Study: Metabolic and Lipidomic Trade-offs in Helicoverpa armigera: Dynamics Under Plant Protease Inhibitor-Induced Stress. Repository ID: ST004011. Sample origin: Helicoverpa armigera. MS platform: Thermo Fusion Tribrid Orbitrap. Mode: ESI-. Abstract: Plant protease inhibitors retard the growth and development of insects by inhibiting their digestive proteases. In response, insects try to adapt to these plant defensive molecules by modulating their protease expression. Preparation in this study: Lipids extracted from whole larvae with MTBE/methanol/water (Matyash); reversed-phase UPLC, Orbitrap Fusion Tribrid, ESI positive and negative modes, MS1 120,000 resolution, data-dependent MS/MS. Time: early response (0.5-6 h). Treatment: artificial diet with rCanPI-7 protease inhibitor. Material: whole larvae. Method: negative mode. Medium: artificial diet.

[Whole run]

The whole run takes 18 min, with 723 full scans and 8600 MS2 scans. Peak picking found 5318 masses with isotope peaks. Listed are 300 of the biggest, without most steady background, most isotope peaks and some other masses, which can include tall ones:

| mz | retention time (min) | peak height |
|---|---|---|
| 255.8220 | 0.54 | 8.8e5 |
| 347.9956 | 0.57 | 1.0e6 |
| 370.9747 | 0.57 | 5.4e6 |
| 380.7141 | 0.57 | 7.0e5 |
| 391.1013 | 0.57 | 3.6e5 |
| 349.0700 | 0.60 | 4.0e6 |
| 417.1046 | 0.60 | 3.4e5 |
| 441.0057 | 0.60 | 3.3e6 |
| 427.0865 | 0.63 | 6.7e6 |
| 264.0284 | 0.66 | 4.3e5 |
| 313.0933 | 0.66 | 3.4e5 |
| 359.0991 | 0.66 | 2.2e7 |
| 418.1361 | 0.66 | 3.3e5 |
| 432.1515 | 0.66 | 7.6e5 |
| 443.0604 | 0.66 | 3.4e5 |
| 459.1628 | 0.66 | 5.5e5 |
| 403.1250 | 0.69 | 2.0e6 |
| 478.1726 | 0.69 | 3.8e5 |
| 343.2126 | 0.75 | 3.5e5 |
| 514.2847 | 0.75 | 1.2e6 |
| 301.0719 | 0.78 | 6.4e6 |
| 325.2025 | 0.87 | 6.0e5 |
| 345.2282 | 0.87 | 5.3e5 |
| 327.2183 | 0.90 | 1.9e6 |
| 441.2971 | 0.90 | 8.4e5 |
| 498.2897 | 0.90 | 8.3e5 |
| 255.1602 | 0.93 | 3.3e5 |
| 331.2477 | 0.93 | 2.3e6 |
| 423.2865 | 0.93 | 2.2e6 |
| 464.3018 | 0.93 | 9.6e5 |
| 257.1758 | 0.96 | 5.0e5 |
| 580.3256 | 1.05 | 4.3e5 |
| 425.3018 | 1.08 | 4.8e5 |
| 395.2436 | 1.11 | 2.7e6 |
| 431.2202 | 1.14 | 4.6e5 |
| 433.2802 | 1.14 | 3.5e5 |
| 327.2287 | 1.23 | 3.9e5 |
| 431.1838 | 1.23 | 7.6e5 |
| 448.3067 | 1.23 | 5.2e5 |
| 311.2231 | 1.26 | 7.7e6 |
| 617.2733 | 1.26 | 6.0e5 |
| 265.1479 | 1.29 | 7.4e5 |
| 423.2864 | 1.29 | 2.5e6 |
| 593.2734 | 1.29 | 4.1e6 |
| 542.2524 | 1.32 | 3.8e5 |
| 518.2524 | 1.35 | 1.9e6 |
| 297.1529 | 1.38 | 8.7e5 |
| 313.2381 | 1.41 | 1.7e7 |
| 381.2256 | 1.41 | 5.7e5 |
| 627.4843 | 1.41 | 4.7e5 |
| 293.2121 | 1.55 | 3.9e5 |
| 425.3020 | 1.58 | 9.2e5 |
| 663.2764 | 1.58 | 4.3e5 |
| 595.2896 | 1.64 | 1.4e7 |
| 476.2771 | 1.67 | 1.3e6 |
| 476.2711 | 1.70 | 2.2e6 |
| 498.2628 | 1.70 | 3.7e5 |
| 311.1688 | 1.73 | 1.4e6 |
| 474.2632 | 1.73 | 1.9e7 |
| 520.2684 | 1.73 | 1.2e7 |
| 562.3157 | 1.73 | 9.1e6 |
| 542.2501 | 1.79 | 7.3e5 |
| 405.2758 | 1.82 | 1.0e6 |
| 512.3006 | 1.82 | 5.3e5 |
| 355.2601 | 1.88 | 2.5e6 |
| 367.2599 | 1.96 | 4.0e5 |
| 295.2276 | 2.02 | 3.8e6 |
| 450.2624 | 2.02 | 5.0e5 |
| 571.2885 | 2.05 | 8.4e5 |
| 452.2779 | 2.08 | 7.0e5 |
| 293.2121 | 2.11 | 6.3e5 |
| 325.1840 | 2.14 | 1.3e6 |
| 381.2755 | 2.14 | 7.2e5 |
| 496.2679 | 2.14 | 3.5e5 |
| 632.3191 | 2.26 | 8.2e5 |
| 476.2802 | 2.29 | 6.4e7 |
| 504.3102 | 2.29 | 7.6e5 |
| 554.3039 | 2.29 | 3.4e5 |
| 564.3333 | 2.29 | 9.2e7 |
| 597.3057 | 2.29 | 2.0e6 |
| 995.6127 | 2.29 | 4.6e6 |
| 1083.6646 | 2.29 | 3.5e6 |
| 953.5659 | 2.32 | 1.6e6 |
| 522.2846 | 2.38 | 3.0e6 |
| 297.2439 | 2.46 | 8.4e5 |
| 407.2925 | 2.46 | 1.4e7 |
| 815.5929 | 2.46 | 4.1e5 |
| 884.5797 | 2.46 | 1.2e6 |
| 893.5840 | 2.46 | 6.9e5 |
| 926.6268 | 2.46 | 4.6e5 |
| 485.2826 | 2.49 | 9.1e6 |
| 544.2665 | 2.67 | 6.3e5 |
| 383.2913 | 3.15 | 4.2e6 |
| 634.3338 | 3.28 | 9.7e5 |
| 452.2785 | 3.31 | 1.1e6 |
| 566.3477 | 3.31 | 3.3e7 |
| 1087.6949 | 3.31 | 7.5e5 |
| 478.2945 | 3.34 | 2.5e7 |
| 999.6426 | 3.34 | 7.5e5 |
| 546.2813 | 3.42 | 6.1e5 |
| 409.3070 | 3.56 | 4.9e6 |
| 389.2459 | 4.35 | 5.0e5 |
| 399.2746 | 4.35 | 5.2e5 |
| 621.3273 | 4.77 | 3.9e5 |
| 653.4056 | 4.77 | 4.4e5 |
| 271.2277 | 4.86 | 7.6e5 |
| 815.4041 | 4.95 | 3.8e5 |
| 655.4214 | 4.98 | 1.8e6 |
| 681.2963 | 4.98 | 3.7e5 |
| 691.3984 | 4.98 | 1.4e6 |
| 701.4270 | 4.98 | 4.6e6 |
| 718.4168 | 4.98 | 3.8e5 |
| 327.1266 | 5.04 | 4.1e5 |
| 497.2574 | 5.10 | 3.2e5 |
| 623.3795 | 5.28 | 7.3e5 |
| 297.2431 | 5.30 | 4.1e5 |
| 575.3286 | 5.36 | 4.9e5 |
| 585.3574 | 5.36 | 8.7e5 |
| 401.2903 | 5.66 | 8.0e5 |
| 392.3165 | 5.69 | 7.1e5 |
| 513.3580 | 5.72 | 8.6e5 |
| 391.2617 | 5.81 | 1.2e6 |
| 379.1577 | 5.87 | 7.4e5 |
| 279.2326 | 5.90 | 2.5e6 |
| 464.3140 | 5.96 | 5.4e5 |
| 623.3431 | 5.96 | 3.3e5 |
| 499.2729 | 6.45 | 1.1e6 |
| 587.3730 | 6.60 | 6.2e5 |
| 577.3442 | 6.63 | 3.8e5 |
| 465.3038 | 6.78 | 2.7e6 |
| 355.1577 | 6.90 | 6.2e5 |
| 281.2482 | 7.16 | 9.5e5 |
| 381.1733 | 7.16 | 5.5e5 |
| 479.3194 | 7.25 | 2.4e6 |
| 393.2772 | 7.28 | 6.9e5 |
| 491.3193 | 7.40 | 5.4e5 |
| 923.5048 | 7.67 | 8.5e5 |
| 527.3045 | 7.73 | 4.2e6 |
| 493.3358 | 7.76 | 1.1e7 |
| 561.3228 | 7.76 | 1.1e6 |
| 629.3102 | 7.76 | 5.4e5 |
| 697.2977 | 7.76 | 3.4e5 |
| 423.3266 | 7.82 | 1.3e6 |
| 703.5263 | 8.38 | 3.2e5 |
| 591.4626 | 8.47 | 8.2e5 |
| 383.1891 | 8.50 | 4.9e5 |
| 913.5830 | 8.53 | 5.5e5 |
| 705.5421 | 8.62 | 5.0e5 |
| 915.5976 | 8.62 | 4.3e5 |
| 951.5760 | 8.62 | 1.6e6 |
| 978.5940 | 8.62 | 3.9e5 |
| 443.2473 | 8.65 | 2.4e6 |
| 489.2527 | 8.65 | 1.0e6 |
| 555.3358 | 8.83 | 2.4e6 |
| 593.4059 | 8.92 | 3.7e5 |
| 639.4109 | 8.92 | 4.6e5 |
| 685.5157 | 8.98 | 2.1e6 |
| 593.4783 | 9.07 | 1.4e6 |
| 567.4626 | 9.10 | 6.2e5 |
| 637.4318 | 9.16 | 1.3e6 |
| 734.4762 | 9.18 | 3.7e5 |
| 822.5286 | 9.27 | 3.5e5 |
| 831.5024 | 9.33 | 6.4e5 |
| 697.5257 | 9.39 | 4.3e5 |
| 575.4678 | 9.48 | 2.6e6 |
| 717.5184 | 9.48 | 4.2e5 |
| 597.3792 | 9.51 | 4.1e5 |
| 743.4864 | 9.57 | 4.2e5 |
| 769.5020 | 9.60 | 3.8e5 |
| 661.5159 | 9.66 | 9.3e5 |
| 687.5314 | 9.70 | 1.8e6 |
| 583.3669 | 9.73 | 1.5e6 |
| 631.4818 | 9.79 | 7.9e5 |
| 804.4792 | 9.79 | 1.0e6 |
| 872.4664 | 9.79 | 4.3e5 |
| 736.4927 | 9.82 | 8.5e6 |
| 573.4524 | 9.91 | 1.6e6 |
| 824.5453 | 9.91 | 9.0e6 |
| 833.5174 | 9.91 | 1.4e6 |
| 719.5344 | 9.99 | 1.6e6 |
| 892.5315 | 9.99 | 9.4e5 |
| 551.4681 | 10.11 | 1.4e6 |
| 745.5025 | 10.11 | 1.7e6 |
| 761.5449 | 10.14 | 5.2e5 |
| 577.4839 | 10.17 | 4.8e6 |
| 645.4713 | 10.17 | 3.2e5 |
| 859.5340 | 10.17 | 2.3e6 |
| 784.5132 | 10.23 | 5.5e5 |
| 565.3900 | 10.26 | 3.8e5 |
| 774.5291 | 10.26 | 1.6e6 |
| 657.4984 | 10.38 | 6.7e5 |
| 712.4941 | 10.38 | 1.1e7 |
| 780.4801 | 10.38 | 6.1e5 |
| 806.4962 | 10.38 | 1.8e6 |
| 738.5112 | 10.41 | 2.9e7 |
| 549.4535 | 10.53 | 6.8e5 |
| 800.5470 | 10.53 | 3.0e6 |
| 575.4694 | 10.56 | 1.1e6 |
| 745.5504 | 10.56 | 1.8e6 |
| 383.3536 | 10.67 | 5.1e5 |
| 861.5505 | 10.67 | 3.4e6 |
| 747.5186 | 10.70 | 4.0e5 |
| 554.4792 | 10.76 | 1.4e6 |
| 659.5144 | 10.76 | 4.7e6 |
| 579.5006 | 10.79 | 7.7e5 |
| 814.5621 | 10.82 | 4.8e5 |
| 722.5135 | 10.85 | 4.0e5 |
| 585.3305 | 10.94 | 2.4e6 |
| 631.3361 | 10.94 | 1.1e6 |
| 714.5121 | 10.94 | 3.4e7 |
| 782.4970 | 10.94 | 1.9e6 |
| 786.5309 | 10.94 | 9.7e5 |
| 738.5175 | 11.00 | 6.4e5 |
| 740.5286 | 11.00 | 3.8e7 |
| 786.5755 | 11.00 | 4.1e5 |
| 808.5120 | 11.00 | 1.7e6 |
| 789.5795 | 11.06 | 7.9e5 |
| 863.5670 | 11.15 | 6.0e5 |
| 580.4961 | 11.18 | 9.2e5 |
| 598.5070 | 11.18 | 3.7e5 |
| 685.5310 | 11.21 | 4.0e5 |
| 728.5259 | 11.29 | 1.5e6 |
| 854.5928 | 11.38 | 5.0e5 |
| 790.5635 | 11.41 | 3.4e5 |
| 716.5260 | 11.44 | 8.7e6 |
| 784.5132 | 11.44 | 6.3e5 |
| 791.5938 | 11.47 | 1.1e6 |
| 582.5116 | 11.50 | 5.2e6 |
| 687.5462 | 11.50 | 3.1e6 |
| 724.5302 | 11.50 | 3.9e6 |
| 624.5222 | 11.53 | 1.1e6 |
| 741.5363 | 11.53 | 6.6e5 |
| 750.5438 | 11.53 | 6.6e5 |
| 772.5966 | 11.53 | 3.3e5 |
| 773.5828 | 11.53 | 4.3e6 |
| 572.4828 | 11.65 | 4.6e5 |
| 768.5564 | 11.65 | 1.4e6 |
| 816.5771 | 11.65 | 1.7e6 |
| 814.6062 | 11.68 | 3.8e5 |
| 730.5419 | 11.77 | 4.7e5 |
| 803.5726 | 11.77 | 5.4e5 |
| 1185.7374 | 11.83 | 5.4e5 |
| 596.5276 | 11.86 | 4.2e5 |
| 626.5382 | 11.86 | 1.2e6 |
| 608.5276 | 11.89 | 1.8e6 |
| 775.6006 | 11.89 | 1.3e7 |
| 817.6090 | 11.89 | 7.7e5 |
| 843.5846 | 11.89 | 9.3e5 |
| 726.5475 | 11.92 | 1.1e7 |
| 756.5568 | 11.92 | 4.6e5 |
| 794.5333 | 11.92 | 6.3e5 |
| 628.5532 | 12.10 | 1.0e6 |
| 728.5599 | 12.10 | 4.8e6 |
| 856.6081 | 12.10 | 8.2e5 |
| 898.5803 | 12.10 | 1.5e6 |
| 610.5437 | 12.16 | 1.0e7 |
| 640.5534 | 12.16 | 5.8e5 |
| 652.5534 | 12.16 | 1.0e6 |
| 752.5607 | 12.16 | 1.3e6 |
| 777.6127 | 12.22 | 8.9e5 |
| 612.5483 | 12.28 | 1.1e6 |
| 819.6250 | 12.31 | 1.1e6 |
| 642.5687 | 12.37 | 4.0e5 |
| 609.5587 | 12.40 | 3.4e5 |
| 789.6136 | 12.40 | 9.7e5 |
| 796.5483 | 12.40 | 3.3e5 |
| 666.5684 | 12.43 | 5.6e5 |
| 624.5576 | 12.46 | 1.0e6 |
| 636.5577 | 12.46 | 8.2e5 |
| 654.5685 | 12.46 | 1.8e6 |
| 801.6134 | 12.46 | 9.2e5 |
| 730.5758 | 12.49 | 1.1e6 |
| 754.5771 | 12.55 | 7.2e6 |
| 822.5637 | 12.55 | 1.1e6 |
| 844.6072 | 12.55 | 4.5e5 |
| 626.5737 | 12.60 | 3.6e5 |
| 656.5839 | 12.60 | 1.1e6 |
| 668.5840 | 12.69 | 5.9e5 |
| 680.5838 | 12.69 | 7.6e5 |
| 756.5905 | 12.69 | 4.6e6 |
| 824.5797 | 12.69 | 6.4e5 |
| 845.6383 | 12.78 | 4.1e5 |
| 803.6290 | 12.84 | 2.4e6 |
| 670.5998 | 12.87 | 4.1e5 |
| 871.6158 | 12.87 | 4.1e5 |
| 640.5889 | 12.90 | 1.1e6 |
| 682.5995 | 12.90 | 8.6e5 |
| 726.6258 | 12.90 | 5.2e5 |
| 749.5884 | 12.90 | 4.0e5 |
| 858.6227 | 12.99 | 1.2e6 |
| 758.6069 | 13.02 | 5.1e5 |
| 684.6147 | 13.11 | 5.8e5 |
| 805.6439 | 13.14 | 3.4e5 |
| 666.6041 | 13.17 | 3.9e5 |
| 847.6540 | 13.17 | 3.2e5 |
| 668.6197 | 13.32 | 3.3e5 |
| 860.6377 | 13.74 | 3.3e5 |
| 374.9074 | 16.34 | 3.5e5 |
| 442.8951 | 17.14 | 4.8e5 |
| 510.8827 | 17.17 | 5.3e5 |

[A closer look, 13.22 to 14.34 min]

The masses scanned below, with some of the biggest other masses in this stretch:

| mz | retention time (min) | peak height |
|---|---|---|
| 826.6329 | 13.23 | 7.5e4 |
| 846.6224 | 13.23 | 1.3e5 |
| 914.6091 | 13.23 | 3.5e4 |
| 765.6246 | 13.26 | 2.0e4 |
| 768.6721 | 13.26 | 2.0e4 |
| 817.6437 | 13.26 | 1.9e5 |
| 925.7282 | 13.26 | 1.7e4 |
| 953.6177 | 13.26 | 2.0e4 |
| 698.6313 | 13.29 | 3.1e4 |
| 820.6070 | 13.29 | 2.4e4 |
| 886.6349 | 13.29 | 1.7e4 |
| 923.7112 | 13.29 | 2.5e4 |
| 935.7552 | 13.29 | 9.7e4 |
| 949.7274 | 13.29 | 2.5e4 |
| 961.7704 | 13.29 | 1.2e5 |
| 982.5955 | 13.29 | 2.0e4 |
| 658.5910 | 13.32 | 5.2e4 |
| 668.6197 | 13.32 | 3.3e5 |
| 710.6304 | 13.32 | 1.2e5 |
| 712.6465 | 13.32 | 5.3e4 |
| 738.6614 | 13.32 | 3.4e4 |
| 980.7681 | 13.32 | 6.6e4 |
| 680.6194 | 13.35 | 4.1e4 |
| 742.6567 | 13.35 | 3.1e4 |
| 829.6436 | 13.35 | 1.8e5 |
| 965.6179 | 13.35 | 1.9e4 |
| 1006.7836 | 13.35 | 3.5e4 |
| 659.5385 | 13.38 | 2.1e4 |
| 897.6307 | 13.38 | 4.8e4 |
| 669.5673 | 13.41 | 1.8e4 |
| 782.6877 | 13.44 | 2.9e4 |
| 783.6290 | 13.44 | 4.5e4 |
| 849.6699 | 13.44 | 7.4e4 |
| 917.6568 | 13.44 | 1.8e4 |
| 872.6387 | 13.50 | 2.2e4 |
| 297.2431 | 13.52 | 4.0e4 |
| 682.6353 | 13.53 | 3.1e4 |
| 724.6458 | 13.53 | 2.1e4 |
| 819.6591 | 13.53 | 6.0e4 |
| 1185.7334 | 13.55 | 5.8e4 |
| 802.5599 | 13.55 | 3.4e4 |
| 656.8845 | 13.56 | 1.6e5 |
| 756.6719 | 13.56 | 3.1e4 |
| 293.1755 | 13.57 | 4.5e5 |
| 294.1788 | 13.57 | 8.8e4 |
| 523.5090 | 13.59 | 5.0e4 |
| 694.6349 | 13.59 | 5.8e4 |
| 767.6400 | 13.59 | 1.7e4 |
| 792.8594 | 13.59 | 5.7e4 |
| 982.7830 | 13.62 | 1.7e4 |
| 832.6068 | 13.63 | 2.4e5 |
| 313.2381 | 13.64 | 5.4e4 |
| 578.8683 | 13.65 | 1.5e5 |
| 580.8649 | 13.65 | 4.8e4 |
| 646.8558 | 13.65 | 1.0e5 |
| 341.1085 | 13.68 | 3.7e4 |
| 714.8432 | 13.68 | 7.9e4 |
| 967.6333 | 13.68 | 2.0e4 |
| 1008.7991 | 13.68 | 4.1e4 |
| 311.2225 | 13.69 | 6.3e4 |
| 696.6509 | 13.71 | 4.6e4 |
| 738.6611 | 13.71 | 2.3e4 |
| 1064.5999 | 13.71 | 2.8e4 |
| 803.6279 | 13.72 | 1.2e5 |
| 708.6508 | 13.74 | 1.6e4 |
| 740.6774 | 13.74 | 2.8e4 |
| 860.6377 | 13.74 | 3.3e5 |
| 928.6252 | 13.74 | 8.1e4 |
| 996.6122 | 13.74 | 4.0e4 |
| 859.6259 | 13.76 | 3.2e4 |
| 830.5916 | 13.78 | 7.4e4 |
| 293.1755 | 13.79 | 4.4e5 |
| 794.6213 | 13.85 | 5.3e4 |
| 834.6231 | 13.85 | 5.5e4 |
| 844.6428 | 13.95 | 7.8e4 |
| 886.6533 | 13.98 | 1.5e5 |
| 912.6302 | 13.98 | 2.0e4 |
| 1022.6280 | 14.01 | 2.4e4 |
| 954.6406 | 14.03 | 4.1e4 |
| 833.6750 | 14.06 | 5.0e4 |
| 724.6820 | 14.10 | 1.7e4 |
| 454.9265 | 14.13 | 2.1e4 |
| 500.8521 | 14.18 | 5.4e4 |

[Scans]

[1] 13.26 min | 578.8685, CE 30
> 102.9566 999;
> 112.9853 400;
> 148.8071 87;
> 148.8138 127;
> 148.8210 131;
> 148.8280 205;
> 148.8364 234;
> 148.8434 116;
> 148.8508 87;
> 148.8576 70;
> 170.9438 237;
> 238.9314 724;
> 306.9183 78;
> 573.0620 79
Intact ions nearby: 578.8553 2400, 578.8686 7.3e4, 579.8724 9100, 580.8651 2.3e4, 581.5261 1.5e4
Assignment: Reads as inorganic or metal-containing ion.

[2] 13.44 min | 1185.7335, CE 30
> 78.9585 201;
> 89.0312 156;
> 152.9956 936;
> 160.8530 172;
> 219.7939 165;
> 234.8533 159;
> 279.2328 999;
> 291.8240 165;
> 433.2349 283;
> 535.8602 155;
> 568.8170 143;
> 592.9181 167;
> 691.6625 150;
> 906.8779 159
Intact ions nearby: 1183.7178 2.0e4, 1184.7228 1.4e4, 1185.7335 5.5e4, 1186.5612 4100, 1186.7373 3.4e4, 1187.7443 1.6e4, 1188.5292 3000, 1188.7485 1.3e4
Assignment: Tentative composition C63H111O16P2-.
Peaks:
- 78.9585: O3P-
- 152.9956: C3H6O5P-
- 279.2328: C18H31O2-
- 433.2349: C21H38O7P-
Ranked candidates for C63H112O16P2 [M-H]-:
- CCCCCC=CCC=CCCCCCCCC(=O)OCC(O)COP(=O)(O)OCC(O)COP(=O)(O)OCC(COC(=O)CCCCCCCC=CCC=CCCCCC)OC(=O)CCCCCCCC=CCC=CCCCCC (0.43)
- other (0.57)

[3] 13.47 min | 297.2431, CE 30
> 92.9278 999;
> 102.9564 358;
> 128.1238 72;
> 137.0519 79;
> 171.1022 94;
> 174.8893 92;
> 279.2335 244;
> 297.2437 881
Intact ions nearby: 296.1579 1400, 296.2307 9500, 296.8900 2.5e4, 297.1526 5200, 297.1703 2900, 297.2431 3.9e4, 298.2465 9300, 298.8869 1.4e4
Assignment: Reads as inorganic or metal-containing ion.

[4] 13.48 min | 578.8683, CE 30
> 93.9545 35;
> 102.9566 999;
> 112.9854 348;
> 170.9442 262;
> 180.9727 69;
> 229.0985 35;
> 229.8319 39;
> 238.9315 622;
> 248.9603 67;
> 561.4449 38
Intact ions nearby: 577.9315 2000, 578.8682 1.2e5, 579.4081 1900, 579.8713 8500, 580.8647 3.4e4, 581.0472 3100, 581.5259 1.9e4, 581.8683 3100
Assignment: Reads as inorganic or metal-containing ion.

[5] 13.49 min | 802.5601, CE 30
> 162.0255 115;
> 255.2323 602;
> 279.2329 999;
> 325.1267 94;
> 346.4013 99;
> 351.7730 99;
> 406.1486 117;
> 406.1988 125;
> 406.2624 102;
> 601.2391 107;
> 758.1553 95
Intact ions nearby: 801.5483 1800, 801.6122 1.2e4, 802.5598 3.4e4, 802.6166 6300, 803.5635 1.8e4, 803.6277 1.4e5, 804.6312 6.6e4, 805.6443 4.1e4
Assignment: Tentatively the lipid PC 34:2 (C42H80NO8P, [M+HCOO]-).
Peaks:
- 255.2323: C16H31O2-
- 279.2329: C18H31O2-
- 406.1988: C18H33NO7P-
- 406.2624: C24H39O3P-•

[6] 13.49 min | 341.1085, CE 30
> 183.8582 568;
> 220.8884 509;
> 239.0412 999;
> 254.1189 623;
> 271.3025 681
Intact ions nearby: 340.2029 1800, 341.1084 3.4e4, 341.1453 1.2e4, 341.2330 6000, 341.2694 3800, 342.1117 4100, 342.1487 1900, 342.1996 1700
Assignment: Tentative composition C12H21O11-. Much of the strong signal is not assigned to this ion.

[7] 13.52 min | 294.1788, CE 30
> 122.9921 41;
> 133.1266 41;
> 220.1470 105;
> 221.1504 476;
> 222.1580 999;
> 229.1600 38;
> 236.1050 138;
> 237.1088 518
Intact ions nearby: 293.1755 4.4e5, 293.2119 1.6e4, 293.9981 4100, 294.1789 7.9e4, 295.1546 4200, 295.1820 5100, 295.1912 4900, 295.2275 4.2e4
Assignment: Composition C17H25O4-; not identified further. What was isolated is the M+1 isotope of that ion.

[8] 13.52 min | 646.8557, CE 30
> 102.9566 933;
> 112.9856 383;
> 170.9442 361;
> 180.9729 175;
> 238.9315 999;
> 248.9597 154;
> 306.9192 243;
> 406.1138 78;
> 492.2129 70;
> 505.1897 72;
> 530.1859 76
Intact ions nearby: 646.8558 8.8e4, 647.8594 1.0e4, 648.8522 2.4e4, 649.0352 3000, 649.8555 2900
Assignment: Reads as inorganic or metal-containing ion.

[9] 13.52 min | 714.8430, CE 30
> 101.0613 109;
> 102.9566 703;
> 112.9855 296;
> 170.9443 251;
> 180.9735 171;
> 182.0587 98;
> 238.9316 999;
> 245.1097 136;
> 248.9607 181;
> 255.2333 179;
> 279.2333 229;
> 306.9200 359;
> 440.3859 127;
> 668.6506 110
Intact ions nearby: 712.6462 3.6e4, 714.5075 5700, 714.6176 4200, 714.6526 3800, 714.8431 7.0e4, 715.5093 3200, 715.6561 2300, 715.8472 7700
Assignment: Probably not a sample metabolite as such: salt cluster ion, C10H10O20ClNa10-.

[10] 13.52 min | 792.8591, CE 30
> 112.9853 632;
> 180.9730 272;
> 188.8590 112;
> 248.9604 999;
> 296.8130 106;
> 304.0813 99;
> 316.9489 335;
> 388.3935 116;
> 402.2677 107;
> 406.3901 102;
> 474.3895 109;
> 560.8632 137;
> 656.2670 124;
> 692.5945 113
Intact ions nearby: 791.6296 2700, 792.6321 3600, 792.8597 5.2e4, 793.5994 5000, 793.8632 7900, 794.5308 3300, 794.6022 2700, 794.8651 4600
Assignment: Probably not a sample metabolite as such: salt cluster ion, C12H8O20F6Na9-.

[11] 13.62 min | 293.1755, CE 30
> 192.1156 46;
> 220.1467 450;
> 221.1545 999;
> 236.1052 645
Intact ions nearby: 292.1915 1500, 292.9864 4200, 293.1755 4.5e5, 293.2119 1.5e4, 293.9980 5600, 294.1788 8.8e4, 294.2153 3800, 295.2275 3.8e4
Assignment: Formula only (level 4): ion C17H25O4-; adduct uncertain.
Peaks:
- 220.1467: C14H20O2-•
- 221.1545: C14H21O2- loss of C3H4O2
- 236.1052: C13H16O4-•

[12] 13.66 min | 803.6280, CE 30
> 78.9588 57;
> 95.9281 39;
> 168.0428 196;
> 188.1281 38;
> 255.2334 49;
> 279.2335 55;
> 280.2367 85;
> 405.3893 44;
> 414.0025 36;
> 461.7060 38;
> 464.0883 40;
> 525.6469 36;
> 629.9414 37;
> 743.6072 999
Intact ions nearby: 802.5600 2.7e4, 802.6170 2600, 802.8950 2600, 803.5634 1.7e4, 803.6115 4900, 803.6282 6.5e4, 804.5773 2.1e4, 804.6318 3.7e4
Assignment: [M+HCOO]- of SM 38:1;O2, C43H87N2O6P (rule-based lipid annotation).
Peaks:
- 78.9588: O3P-
- 168.0428: C4H11NO4P-
- 255.2334: C16H31O2-
- 279.2335: C18H31O2-
- 743.6072: C42H84N2O6P- loss of C2H4O2

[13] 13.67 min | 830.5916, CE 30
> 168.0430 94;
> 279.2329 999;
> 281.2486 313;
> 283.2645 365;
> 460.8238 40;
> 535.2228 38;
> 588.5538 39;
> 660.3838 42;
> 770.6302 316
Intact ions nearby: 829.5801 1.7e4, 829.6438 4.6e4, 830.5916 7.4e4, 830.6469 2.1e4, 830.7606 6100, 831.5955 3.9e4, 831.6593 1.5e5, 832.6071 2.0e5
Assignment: Ion C45H85NO10P-, likely [M+HCOO]- of C44H84NO8P; structure open. Likely class: Glycerophospholipids.
Peaks:
- 168.0430: C4H11NO4P-
- 279.2329: C18H31O2-
- 281.2486: C18H33O2-
- 283.2645: C18H35O2-

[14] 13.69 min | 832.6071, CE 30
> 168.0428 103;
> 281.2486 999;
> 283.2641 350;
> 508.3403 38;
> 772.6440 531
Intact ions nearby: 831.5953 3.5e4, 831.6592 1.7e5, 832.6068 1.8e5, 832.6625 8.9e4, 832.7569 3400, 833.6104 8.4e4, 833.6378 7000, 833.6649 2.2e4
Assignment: [M+HCOO]- of PC 36:1, C44H86NO8P.
Peaks:
- 168.0428: C4H11NO4P-
- 281.2486: C18H33O2-
- 283.2641: C18H35O2-

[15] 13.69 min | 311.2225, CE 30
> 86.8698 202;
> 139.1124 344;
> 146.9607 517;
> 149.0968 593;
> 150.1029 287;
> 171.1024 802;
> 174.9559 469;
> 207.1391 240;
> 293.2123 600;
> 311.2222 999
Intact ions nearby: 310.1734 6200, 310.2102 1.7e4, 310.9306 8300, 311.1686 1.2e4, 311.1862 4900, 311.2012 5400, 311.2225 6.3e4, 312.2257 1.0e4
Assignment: Composition C18H31O4-; not identified further.
Peaks:
- 139.1124: C9H15O- loss of C9H16O3
- 149.0968: C10H13O- loss of C8H18O3
- 171.1024: C9H15O3- loss of C9H16O
- 207.1391: C13H19O2- loss of C5H12O2
- 293.2123: C18H29O3- loss of H2O
- 311.2222: precursor

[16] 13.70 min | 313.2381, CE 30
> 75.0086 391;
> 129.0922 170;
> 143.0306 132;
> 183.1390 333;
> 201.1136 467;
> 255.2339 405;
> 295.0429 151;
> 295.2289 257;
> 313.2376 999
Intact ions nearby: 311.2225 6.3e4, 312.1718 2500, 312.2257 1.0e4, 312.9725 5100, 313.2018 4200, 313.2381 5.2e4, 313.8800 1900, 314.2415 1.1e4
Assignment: Composition C18H33O4-; not identified further.
Peaks:
- 75.0086: C2H3O3-
- 129.0922: C7H13O2- loss of C11H20O2
- 183.1390: C11H19O2- loss of C7H14O2
- 201.1136: C10H17O4- loss of C8H16
- 255.2339: C16H31O2- loss of C2H2O2
- 295.2289: C18H31O3- loss of H2O
- 313.2376: precursor

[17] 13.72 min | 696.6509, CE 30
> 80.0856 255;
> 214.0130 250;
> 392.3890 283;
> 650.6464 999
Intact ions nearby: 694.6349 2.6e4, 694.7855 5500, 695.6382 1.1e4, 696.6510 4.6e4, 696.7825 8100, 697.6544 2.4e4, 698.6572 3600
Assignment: Composition C43H86NO5-; not identified further.
Peaks:
- 392.3890: C26H50NO-
- 650.6464: C42H84NO3- loss of CH2O2

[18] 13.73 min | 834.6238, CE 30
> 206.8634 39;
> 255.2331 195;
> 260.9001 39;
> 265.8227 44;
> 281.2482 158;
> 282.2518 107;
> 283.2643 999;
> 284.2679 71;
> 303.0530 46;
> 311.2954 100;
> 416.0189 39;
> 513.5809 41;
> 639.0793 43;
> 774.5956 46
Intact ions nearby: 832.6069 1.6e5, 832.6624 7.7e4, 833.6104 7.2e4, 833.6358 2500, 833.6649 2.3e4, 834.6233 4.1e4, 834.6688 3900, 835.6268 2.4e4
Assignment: Lipid: PC 18:0_18:0 (C44H88NO8P, [M+HCOO]-).
Peaks:
- 255.2331: C16H31O2-
- 281.2482: C18H33O2-
- 283.2643: C18H35O2-
- 311.2954: C20H39O2-

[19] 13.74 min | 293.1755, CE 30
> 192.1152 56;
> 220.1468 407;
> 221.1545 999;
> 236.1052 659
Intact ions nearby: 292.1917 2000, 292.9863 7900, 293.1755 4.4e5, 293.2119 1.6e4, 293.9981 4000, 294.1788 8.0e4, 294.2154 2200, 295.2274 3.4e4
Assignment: Precursor ion composition C17H25O4-; no structure assigned.
Peaks:
- 220.1468: C14H20O2-•
- 221.1545: C14H21O2- loss of C3H4O2
- 236.1052: C13H16O4-•

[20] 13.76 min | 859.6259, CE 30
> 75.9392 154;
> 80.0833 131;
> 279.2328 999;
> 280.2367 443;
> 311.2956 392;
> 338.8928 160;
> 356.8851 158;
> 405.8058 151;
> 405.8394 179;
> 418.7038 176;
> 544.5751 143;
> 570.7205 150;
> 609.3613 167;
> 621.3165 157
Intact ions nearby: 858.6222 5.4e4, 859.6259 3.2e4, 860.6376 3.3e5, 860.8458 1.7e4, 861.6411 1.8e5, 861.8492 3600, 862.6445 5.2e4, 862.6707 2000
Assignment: Composition C47H89NO10P-; not identified further. What was isolated is the M+1 isotope of that ion.

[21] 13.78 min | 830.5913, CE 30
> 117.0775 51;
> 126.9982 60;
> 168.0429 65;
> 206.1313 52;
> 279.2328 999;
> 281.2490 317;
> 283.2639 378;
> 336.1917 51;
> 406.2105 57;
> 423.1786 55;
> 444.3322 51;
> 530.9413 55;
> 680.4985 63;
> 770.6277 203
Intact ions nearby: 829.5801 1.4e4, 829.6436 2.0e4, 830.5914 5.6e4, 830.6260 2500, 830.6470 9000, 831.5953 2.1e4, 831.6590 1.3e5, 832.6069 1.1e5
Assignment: Ion C45H85NO10P-, likely [M+HCOO]- of C44H84NO8P; structure open.
Peaks:
- 168.0429: C4H11NO4P-
- 279.2328: C18H31O2-
- 281.2490: C18H33O2-
- 283.2639: C18H35O2-
- 444.3322: C24H46NO6-

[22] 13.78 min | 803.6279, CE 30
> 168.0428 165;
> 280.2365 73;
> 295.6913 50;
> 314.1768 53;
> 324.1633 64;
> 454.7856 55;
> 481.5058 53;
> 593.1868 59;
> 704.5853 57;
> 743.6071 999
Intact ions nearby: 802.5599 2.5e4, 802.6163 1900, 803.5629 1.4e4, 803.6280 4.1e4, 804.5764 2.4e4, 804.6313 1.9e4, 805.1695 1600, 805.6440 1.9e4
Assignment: Level 3: SM 38:1;O2 | C43H87N2O6P | [M+HCOO]-.
Peaks:
- 168.0428: C4H11NO4P-
- 314.1768: C19H24NO3-
- 743.6071: C42H84N2O6P- loss of C2H4O2

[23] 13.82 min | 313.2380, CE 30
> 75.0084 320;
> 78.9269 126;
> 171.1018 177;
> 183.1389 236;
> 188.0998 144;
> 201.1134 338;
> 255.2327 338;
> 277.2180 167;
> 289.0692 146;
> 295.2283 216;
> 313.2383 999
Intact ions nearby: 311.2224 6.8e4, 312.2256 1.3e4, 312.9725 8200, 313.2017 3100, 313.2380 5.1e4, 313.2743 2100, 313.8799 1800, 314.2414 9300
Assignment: Composition C18H33O4-; not identified further. Possibly formed in the source.
Peaks:
- 75.0084: C2H3O3-
- 171.1018: C9H15O3- loss of C9H18O
- 183.1389: C11H19O2- loss of C7H14O2
- 201.1134: C10H17O4- loss of C8H16
- 255.2327: C16H31O2- loss of C2H2O2
- 277.2180: C18H29O2- loss of 2 H2O
- 295.2283: C18H31O3- loss of H2O
- 313.2383: precursor

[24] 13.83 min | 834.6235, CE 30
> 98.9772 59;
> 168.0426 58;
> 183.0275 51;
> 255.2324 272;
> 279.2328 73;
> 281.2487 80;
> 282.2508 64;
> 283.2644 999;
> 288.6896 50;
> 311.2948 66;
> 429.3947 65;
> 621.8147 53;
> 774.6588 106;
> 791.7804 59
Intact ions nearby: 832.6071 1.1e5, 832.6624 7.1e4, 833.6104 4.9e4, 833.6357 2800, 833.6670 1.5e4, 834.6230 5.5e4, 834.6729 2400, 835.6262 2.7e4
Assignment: Composition C45H89NO10P-; not identified further.
Peaks:
- 168.0426: C4H11NO4P-
- 255.2324: C16H31O2-
- 279.2328: C18H31O2-
- 281.2487: C18H33O2-
- 283.2644: C18H35O2-
- 311.2948: C20H39O2-
- 429.3947: C26H53O4-

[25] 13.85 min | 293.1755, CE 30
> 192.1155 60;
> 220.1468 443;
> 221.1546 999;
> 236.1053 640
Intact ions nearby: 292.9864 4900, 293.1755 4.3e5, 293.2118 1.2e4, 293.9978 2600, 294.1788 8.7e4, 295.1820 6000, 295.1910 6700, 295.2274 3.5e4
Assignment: The ion is best explained as C17H25O4-.
Peaks:
- 220.1468: C14H20O2-•
- 221.1546: C14H21O2- loss of C3H4O2
- 236.1053: C13H16O4-•

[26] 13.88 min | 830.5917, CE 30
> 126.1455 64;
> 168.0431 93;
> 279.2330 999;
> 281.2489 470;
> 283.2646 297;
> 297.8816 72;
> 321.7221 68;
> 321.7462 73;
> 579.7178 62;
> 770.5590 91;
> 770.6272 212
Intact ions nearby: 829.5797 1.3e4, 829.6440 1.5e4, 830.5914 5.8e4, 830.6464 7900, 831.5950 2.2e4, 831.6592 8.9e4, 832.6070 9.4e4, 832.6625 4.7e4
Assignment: Ion C45H85NO10P-, likely [M+HCOO]- of C44H84NO8P; structure open.
Peaks:
- 168.0431: C4H11NO4P-
- 279.2330: C18H31O2-
- 281.2489: C18H33O2-
- 283.2646: C18H35O2-

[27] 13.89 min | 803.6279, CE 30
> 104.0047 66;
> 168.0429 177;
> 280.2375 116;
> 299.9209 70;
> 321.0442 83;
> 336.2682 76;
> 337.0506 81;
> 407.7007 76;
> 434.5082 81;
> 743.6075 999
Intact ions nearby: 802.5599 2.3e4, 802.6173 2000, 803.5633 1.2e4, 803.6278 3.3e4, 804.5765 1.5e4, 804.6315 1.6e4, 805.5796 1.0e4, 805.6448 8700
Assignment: Lipid: SM 38:1;O2 (C43H87N2O6P, [M+HCOO]-).
Peaks:
- 168.0429: C4H11NO4P-
- 743.6075: C42H84N2O6P- loss of C2H4O2

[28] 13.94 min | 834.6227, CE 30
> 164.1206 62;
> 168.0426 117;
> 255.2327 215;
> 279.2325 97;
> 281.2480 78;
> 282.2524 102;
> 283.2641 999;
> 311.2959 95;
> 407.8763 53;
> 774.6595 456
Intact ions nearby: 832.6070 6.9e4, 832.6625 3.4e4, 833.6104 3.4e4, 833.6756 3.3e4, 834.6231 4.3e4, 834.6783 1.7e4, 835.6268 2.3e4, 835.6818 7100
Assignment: Composition C45H89NO10P-; not identified further. Likely class: Glycerophospholipids.
Peaks:
- 168.0426: C4H11NO4P-
- 255.2327: C16H31O2-
- 279.2325: C18H31O2-
- 281.2480: C18H33O2-
- 283.2641: C18H35O2-
- 311.2959: C20H39O2-

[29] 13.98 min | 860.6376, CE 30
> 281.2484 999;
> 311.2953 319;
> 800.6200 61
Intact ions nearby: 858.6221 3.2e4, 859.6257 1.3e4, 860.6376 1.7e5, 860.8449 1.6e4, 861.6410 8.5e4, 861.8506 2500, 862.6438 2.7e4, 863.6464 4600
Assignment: Fragments are those of a phosphatidylcholine. Mass fits PC 18:1_20:0, C46H90NO8P, as [M+HCOO]-.
Peaks:
- 281.2484: C18H33O2-
- 311.2953: C20H39O2-
- 800.6200: C45H87NO8P- loss of C2H4O2

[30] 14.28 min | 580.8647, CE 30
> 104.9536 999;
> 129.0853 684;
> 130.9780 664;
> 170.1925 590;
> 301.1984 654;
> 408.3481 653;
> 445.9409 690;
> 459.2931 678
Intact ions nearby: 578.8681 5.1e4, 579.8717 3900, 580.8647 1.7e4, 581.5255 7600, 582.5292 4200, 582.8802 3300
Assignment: Reads as inorganic or metal-containing ion. A better scan would help confirm this.

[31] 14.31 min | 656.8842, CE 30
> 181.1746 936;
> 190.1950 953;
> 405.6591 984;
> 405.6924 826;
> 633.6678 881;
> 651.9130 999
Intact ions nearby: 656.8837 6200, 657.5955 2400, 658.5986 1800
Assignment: Reads as inorganic or metal-containing ion.

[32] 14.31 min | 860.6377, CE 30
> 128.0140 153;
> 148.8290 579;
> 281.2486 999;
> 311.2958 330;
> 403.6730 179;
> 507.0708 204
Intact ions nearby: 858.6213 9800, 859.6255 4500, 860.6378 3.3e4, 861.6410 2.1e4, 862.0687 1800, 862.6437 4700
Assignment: Ion C47H91NO10P-, likely [M+HCOO]- of C46H90NO8P; structure open.

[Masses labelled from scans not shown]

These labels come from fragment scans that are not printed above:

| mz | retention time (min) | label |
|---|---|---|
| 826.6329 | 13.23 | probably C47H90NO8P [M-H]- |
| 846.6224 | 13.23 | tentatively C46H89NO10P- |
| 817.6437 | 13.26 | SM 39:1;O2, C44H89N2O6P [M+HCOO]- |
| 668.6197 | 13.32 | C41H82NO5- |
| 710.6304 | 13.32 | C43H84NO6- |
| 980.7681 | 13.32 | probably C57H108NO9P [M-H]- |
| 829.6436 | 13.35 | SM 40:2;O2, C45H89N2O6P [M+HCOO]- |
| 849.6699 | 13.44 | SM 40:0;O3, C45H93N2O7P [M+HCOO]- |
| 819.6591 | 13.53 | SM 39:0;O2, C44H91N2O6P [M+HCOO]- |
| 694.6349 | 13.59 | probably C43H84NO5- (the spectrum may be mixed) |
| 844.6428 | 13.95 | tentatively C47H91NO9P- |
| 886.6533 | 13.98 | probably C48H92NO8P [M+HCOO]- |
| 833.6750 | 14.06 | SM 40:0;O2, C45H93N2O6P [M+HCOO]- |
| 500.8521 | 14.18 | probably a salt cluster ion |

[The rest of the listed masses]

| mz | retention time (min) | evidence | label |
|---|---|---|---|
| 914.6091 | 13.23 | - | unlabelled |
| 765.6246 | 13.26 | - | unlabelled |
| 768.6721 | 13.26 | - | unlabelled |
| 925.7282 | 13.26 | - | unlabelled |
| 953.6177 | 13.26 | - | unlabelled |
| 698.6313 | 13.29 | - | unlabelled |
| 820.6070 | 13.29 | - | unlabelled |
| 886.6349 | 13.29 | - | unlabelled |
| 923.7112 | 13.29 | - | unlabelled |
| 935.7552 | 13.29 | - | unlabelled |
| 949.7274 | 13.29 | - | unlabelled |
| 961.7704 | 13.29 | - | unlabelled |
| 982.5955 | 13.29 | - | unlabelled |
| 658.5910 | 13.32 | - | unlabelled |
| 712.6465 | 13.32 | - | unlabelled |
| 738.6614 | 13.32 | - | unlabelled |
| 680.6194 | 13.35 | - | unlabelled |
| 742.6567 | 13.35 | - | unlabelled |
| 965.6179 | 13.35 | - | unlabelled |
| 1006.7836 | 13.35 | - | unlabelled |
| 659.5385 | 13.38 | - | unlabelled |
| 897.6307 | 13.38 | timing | probably [M+HCOO+HCOONa]- of the molecule that gives 829.6436 (SM 40:2;O2) |
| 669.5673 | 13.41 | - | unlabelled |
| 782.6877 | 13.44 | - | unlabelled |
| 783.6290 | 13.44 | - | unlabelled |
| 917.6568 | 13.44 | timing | probably [M+HCOO+HCOONa]- of the molecule that gives 849.6699 (SM 40:0;O3) |
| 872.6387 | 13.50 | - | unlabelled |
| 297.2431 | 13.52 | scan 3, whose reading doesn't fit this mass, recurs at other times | unlabelled (perhaps background, or a peak's tail) |
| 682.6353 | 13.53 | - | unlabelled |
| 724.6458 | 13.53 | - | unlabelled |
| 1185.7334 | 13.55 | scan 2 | tentatively C63H111O16P2- |
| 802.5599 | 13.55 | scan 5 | tentatively PC 34:2, C42H80NO8P [M+HCOO]- |
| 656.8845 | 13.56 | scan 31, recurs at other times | probably an inorganic or metal-containing ion (perhaps background, or a peak's tail) |
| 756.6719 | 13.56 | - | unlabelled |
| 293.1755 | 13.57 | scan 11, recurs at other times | C17H25O4- (perhaps background, or a peak's tail) |
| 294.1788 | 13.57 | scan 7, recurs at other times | perhaps an isotope peak of C17H25O4- (perhaps background, or a peak's tail) |
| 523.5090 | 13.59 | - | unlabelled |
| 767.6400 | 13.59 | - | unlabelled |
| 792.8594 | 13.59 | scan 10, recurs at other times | probably a salt cluster ion (perhaps background, or a peak's tail) |
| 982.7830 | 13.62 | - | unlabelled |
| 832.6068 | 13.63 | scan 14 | PC 36:1, C44H86NO8P [M+HCOO]- |
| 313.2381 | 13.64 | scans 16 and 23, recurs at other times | C18H33O4- (perhaps background, or a peak's tail) |
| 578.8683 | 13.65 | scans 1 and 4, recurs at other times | probably an inorganic or metal-containing ion (perhaps background, or a peak's tail) |
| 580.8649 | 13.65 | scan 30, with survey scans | probably an isotope peak of 578.8683 |
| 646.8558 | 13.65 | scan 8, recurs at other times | probably an inorganic or metal-containing ion (perhaps background, or a peak's tail) |
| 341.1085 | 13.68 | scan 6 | tentatively C12H21O11- (the spectrum may be mixed) |
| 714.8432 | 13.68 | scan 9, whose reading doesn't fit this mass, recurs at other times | unlabelled (perhaps background, or a peak's tail) |
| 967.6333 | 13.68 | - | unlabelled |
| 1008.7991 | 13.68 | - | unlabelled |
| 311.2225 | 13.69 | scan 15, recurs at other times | C18H31O4- (perhaps background, or a peak's tail) |
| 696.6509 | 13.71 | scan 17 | C43H86NO5- |
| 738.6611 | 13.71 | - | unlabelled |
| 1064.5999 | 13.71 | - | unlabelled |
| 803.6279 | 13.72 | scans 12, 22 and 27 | SM 38:1;O2, C43H87N2O6P [M+HCOO]- |
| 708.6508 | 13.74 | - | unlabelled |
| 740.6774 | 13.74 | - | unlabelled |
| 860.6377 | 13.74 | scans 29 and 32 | PC 18:1_20:0, C46H90NO8P [M+HCOO]- |
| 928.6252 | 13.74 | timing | probably [M+HCOO+HCOONa]- of the molecule that gives 860.6377 (PC 18:1_20:0) |
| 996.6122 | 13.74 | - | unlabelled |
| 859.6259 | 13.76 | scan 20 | perhaps an isotope peak of C47H89NO10P- |
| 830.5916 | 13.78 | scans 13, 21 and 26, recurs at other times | probably C44H84NO8P [M+HCOO]- (perhaps background, or a peak's tail) |
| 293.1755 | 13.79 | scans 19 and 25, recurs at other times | C17H25O4- (perhaps background, or a peak's tail) |
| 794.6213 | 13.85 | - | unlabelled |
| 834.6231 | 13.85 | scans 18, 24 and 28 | PC 18:0_18:0, C44H88NO8P [M+HCOO]- |
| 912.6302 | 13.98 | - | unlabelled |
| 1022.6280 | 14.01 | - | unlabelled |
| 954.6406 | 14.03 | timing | probably [M+HCOO+HCOONa]- of the molecule that gives 886.6533 (C48H92NO8P) |
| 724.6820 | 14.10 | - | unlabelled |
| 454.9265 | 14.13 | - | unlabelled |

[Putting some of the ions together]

- At 13.35 min, 2 masses probably come from one molecule, SM 40:2;O2 (C45H89N2O6P): 829.6436 [M+HCOO]- and 897.6307 [M+HCOO+HCOONa]-.
- At 13.44 min, 2 masses probably come from one molecule, SM 40:0;O3 (C45H93N2O7P): 849.6699 [M+HCOO]- and 917.6568 [M+HCOO+HCOONa]-.
- At 13.74 min, 2 masses probably come from one molecule, PC 18:1_20:0 (C46H90NO8P): 860.6377 [M+HCOO]- and 928.6252 [M+HCOO+HCOONa]-.
- At 13.98 min, 2 masses probably come from one molecule, C48H92NO8P: 886.6533 [M+HCOO]- and 954.6406 [M+HCOO+HCOONa]-.